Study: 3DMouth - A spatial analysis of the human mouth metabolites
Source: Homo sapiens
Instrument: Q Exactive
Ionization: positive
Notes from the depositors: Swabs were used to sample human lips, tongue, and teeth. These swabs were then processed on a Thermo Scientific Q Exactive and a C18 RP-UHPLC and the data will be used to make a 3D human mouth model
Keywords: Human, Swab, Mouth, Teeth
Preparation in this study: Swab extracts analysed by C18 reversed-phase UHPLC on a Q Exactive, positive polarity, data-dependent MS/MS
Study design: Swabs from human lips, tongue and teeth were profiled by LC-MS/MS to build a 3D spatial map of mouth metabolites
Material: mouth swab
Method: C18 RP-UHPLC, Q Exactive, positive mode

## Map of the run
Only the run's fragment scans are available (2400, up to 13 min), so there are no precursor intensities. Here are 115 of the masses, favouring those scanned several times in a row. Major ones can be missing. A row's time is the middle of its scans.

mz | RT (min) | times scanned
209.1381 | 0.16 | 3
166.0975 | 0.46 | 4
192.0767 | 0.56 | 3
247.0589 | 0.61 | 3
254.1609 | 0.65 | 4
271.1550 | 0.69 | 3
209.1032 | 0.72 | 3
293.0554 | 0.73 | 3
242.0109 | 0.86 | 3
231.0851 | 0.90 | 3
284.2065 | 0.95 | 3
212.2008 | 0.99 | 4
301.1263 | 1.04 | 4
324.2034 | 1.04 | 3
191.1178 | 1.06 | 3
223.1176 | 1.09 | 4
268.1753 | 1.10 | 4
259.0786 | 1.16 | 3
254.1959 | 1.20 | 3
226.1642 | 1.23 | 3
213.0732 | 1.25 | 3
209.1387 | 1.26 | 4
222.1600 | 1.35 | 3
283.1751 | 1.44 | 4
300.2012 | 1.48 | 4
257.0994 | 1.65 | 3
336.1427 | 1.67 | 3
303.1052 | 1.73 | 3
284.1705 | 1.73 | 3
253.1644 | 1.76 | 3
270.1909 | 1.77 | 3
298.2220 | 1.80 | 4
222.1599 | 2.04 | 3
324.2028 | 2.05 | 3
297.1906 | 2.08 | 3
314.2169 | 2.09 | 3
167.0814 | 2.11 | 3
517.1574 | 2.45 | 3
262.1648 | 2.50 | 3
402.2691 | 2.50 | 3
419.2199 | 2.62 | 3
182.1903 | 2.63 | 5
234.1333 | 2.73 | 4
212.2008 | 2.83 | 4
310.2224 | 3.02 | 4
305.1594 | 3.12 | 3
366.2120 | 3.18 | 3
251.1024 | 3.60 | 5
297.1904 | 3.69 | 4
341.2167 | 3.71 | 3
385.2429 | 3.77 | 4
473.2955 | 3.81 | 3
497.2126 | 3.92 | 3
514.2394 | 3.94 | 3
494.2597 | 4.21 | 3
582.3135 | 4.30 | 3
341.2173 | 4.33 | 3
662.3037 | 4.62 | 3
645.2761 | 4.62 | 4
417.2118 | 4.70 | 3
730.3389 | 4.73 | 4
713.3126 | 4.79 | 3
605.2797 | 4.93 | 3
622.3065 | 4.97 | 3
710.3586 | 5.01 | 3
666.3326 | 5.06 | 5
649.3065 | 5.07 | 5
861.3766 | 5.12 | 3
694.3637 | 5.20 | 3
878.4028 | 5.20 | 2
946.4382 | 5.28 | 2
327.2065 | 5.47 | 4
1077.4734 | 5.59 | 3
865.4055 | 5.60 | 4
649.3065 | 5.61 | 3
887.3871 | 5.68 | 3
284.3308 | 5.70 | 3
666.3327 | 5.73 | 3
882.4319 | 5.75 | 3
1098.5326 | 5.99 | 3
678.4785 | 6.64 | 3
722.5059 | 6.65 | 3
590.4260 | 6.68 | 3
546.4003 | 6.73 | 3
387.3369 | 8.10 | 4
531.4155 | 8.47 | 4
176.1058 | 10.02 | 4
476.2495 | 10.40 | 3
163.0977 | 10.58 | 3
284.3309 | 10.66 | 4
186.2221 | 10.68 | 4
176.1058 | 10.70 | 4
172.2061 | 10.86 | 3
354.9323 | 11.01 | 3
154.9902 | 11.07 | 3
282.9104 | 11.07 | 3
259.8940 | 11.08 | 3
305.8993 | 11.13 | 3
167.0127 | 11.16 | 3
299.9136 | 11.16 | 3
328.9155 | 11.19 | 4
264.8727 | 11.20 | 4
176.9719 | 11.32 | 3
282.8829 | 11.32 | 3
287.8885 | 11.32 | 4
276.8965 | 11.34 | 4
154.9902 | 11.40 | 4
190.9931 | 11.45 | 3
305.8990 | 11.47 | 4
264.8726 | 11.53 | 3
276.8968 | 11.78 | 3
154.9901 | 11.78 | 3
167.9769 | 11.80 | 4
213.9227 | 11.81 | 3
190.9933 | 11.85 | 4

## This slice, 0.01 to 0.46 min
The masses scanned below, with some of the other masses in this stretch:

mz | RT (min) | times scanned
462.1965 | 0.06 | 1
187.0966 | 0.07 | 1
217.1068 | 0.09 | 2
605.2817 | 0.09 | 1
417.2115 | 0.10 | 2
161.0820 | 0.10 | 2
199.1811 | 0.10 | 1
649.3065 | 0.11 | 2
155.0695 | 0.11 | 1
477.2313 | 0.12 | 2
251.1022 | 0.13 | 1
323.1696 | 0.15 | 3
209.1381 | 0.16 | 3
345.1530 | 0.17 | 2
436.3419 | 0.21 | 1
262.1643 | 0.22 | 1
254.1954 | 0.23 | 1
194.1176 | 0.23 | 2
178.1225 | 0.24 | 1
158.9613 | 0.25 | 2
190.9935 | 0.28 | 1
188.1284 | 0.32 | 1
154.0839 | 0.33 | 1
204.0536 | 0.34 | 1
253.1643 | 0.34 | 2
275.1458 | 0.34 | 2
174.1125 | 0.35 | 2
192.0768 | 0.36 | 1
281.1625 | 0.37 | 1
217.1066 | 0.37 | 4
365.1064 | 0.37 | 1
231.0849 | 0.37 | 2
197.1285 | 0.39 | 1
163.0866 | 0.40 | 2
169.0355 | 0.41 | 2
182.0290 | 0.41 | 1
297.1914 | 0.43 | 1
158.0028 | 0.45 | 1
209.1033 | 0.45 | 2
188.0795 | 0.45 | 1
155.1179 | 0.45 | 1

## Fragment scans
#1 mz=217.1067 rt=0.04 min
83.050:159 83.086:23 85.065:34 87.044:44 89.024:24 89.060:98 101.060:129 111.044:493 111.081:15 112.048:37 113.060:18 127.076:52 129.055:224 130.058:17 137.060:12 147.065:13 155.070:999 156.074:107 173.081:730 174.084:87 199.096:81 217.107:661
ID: Ion formula C10H17O5+; adduct and structure open. Possibly formed in the source. Estimated probability 0.99.
Fragment ions:
- 83.050: C5H7O+
- 87.044: C4H7O2+
- 89.060: C4H9O2+
- 101.060: C5H9O2+
- 111.044: C6H7O2+
- 127.076: C7H11O2+
- 129.055: C6H9O3+
- 199.096: C10H15O4+
- 217.107: precursor

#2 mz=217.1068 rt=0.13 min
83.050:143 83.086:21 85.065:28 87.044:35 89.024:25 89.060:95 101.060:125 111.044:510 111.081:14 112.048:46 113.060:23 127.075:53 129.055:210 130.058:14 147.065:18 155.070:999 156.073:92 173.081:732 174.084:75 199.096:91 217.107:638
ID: Ion formula C10H17O5+; adduct and structure open. Possibly formed in the source. Estimated probability 0.99.
Fragment ions:
- 83.050: C5H7O+
- 89.060: C4H9O2+
- 101.060: C5H9O2+
- 111.044: C6H7O2+
- 127.075: C7H11O2+
- 129.055: C6H9O3+
- 199.096: C10H15O4+
- 217.107: precursor

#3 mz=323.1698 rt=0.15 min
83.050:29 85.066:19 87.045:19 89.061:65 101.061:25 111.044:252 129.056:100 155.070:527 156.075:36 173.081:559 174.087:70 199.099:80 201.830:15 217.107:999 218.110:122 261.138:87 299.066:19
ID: Ion formula C14H27O8+; adduct and structure open. Estimated probability 0.98. Class: Fatty Acyls.
Fragment ions:
- 89.061: C4H9O2+
- 111.044: C6H7O2+
- 129.056: C6H9O3+
- 217.107: C10H17O5+

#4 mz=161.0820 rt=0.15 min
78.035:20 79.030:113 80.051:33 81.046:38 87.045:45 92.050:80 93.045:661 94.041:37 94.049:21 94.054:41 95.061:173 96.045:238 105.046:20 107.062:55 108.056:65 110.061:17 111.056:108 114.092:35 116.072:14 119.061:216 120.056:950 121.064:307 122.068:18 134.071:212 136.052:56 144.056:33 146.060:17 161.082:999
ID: Ion formula C8H9N4+; adduct and structure open. Estimated probability 1.00.
Fragment ions:
- 79.030: C4H3N2+
- 92.050: C6H6N+
- 93.045: C5H5N2+
- 95.061: C5H7N2+
- 107.062: C6H7N2+
- 108.056: C5H6N3+
- 119.061: C7H7N2+
- 120.056: C6H6N3+
- 134.071: C7H8N3+
- 161.082: precursor

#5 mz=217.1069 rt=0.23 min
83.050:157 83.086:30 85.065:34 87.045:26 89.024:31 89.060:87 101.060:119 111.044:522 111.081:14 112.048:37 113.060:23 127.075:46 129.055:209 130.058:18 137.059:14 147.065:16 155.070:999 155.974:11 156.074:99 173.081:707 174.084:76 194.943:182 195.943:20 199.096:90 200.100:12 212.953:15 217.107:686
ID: Ion formula C10H17O5+; adduct and structure open. Estimated probability 0.99.
Fragment ions:
- 83.050: C5H7O+
- 89.060: C4H9O2+
- 101.060: C5H9O2+
- 111.044: C6H7O2+
- 127.075: C7H11O2+
- 129.055: C6H9O3+
- 199.096: C10H15O4+
- 217.107: precursor

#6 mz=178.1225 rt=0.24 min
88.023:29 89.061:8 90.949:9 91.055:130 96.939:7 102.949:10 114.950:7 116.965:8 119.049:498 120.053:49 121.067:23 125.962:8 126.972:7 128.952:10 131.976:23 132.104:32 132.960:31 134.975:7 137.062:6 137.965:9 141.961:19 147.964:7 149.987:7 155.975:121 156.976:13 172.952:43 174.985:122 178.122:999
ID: Tentative composition C11H16NO+. Estimated probability 0.87.
Fragment ions:
- 91.055: C7H7+
- 119.049: C8H7O+
- 121.067: C8H9O+
- 178.122: precursor

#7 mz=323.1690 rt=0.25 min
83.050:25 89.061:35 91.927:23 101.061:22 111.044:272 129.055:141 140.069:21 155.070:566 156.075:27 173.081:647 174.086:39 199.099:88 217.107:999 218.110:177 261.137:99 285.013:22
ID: Ion formula C14H27O8+; adduct and structure open. Estimated probability 0.98. Class: Fatty Acyls.
Fragment ions:
- 111.044: C6H7O2+
- 129.055: C6H9O3+
- 217.107: C10H17O5+
- 261.137: C12H21O6+

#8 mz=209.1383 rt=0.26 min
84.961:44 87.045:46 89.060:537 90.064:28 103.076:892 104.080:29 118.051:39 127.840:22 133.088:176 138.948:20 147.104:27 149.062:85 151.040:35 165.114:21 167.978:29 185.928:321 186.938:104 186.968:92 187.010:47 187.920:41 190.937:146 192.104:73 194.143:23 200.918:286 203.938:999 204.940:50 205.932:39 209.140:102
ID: Ion formula C9H21O5+; adduct and structure open. Much of the strong signal is not assigned to this ion.

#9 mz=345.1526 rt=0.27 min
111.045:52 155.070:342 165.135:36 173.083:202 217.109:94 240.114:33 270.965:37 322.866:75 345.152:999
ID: Ion formula C14H26NaO8+; adduct and structure open. Estimated probability 0.97. Class: Fatty Acyls. This ion alone may not settle the call.
Fragment ions:
- 111.045: C6H7O2+
- 217.109: C10H17O5+
- 345.152: precursor

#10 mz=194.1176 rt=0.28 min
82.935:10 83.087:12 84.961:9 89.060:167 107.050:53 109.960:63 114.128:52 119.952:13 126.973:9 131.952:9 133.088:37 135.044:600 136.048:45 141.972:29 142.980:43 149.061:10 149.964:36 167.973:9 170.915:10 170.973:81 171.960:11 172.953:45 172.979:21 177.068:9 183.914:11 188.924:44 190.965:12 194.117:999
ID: Ion formula C11H16NO2+; adduct and structure open. Estimated probability 0.99.
Fragment ions:
- 107.050: C7H7O+
- 135.044: C8H7O2+
- 194.117: precursor

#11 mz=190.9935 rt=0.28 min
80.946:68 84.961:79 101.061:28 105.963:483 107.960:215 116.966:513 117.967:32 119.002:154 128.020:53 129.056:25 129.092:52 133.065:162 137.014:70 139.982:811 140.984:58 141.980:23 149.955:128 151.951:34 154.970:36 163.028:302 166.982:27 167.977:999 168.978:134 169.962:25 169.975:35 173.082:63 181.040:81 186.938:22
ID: Reads as inorganic or metal-containing ion. Estimated probability 0.80.

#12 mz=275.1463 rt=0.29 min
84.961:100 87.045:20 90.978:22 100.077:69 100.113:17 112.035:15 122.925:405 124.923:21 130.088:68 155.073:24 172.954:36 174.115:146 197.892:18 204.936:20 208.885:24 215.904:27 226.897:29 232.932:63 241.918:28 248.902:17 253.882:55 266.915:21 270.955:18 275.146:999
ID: Ion formula C11H24NaO6+; adduct and structure open. This ion alone may not settle the call.

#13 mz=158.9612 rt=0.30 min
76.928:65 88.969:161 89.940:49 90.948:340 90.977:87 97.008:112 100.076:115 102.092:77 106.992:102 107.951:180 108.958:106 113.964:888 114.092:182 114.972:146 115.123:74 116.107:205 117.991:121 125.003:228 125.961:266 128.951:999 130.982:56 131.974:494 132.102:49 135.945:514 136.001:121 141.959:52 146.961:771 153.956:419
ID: Reads as inorganic or metal-containing ion. Estimated probability 0.80.

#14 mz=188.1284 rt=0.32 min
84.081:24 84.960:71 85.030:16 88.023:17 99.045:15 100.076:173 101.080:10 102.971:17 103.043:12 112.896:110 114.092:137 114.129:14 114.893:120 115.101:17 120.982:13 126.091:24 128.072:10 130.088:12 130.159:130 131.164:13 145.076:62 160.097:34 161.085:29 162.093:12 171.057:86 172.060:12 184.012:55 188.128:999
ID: Tentative composition C9H18NO3+.

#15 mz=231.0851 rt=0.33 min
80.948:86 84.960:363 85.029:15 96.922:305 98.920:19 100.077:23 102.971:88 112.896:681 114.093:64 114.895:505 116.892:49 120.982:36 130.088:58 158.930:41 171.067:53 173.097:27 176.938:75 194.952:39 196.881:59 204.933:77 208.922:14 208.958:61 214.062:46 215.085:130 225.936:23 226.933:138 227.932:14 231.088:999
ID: Tentative composition C9H12N4NaO2+. This spectrum alone may not be enough to confirm it. Much of the strong signal is not assigned to this ion.

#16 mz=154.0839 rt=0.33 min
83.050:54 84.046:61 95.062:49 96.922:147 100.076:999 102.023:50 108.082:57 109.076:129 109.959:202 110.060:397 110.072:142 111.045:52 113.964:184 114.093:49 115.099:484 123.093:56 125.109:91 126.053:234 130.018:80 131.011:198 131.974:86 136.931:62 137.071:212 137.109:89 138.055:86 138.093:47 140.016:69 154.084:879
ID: Tentative composition C6H13NNaO2+. Estimated probability 0.72.
Fragment ions:
- 83.050: C5H7O+
- 84.046: C4H6NO+
- 100.076: C5H10NO+
- 114.093: C6H12NO+
- 126.053: C4H9NNaO2+
- 154.084: precursor

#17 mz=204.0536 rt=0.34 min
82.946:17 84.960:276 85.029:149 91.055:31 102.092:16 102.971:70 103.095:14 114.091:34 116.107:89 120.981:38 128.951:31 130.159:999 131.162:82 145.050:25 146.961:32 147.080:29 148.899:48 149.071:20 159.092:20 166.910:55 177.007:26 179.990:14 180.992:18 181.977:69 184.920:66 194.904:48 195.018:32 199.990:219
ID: Ion formula C8H11KN3O+; adduct and structure open. This ion alone may not settle the call. Much of the strong signal is not assigned to this ion.

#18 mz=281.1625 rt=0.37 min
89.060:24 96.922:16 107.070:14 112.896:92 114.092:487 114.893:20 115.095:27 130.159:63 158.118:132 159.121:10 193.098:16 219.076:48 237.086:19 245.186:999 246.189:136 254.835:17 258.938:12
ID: Losses from the precursor: HCl to 245.186. Small ions: 130.159 C8H20N+.

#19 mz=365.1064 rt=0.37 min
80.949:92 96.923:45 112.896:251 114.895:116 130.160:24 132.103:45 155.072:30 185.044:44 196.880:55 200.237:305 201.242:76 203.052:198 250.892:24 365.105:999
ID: Tentative composition C12H22NaO11+.

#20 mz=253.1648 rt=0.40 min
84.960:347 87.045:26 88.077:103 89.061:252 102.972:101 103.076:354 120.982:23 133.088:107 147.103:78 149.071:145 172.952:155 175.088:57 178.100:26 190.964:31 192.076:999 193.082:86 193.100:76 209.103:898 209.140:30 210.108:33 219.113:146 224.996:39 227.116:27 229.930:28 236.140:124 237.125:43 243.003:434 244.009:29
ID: Ion C11H25O6+, likely [M+H]+ of C11H24O6; structure open. Much of the strong signal is not assigned to this ion.

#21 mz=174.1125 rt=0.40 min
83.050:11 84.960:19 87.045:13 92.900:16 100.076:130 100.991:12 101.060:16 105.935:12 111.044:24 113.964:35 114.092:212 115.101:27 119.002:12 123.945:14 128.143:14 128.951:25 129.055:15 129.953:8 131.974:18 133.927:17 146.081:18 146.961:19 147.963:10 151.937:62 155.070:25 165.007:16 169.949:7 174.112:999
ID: Ion C8H16NO3+, likely [M+H]+ of C8H15NO3; structure open. Estimated probability 0.85.
Fragment ions:
- 83.050: C5H7O+
- 87.045: C4H7O2+
- 100.076: C5H10NO+
- 101.060: C5H9O2+
- 111.044: C6H7O2+
- 114.092: C6H12NO+
- 129.055: C6H9O3+
- 146.081: C6H12NO3+
- 174.112: precursor

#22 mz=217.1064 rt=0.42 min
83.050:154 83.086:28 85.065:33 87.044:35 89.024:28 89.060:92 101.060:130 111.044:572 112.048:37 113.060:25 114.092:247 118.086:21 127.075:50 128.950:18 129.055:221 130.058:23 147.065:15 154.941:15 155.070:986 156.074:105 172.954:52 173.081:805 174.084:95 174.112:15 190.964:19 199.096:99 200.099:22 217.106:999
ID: Ion formula C10H17O5+; adduct and structure open. Estimated probability 0.99.
Fragment ions:
- 83.050: C5H7O+
- 89.060: C4H9O2+
- 101.060: C5H9O2+
- 111.044: C6H7O2+
- 127.075: C7H11O2+
- 129.055: C6H9O3+
- 199.096: C10H15O4+
- 217.106: precursor

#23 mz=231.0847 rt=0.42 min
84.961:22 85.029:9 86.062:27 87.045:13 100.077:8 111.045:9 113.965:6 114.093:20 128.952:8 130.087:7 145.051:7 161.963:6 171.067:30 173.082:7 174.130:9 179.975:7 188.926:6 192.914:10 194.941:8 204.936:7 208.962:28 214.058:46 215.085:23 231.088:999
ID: Ion formula C9H12N4NaO2+; adduct and structure open. This ion alone may not settle the call. Estimated probability 0.98.
Fragment ions:
- 85.029: C4H5O2+
- 86.062: C4H8NO+
- 87.045: C4H7O2+
- 100.077: C5H10NO+
- 111.045: C6H7O2+
- 114.093: C6H12NO+
- 171.067: C9H7N4+
- 214.058: C9H9N3NaO2+
- 231.088: precursor

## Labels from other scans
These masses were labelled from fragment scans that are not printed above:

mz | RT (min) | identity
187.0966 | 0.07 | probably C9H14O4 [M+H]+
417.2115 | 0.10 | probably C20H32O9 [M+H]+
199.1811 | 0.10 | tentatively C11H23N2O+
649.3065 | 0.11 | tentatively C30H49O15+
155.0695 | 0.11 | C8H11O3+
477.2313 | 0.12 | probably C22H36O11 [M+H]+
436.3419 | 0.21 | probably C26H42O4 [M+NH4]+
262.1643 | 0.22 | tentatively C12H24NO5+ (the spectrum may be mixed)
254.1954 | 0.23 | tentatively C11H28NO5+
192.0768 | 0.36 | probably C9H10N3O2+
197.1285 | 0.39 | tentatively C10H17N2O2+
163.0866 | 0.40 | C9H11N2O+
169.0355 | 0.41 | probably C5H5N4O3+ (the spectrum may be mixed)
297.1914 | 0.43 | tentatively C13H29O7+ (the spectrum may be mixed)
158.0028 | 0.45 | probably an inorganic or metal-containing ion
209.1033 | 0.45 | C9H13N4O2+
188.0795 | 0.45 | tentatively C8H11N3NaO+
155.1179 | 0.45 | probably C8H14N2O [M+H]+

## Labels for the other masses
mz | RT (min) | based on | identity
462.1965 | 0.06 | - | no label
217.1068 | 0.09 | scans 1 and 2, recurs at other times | C10H17O5+ (perhaps background, or a peak's tail)
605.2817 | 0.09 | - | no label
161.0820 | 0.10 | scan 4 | C8H9N4+
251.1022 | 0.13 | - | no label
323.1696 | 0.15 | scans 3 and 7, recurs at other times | C14H27O8+ (perhaps background, or a peak's tail)
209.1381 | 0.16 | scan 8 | probably C9H21O5+ (the spectrum may be mixed)
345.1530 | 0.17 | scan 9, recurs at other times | probably C14H26NaO8+ (perhaps background, or a peak's tail)
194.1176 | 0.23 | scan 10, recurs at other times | C11H16NO2+ (perhaps background, or a peak's tail)
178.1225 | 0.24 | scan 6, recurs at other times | tentatively C11H16NO+ (perhaps background, or a peak's tail)
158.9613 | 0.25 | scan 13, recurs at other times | probably an inorganic or metal-containing ion (perhaps background, or a peak's tail)
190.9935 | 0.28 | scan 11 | probably an inorganic or metal-containing ion
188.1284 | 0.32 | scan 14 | tentatively C9H18NO3+
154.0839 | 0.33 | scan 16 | tentatively C6H13NNaO2+
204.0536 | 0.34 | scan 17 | probably C8H11KN3O+ (the spectrum may be mixed)
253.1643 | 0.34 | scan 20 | probably C11H24O6 [M+H]+ (the spectrum may be mixed)
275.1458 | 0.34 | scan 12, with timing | probably [M+Na]+ of the molecule that gives 253.1643 (C11H24O6)
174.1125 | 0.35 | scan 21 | probably C8H15NO3 [M+H]+
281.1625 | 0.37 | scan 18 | no label
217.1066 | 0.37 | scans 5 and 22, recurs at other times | C10H17O5+ (perhaps background, or a peak's tail)
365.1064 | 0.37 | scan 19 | tentatively C12H22NaO11+
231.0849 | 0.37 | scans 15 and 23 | tentatively C9H12N4NaO2+ (the spectrum may be mixed)
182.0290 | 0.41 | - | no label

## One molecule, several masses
- At 0.34 min, 2 masses probably come from one molecule, C11H24O6: 253.1643 [M+H]+ and 275.1458 [M+Na]+.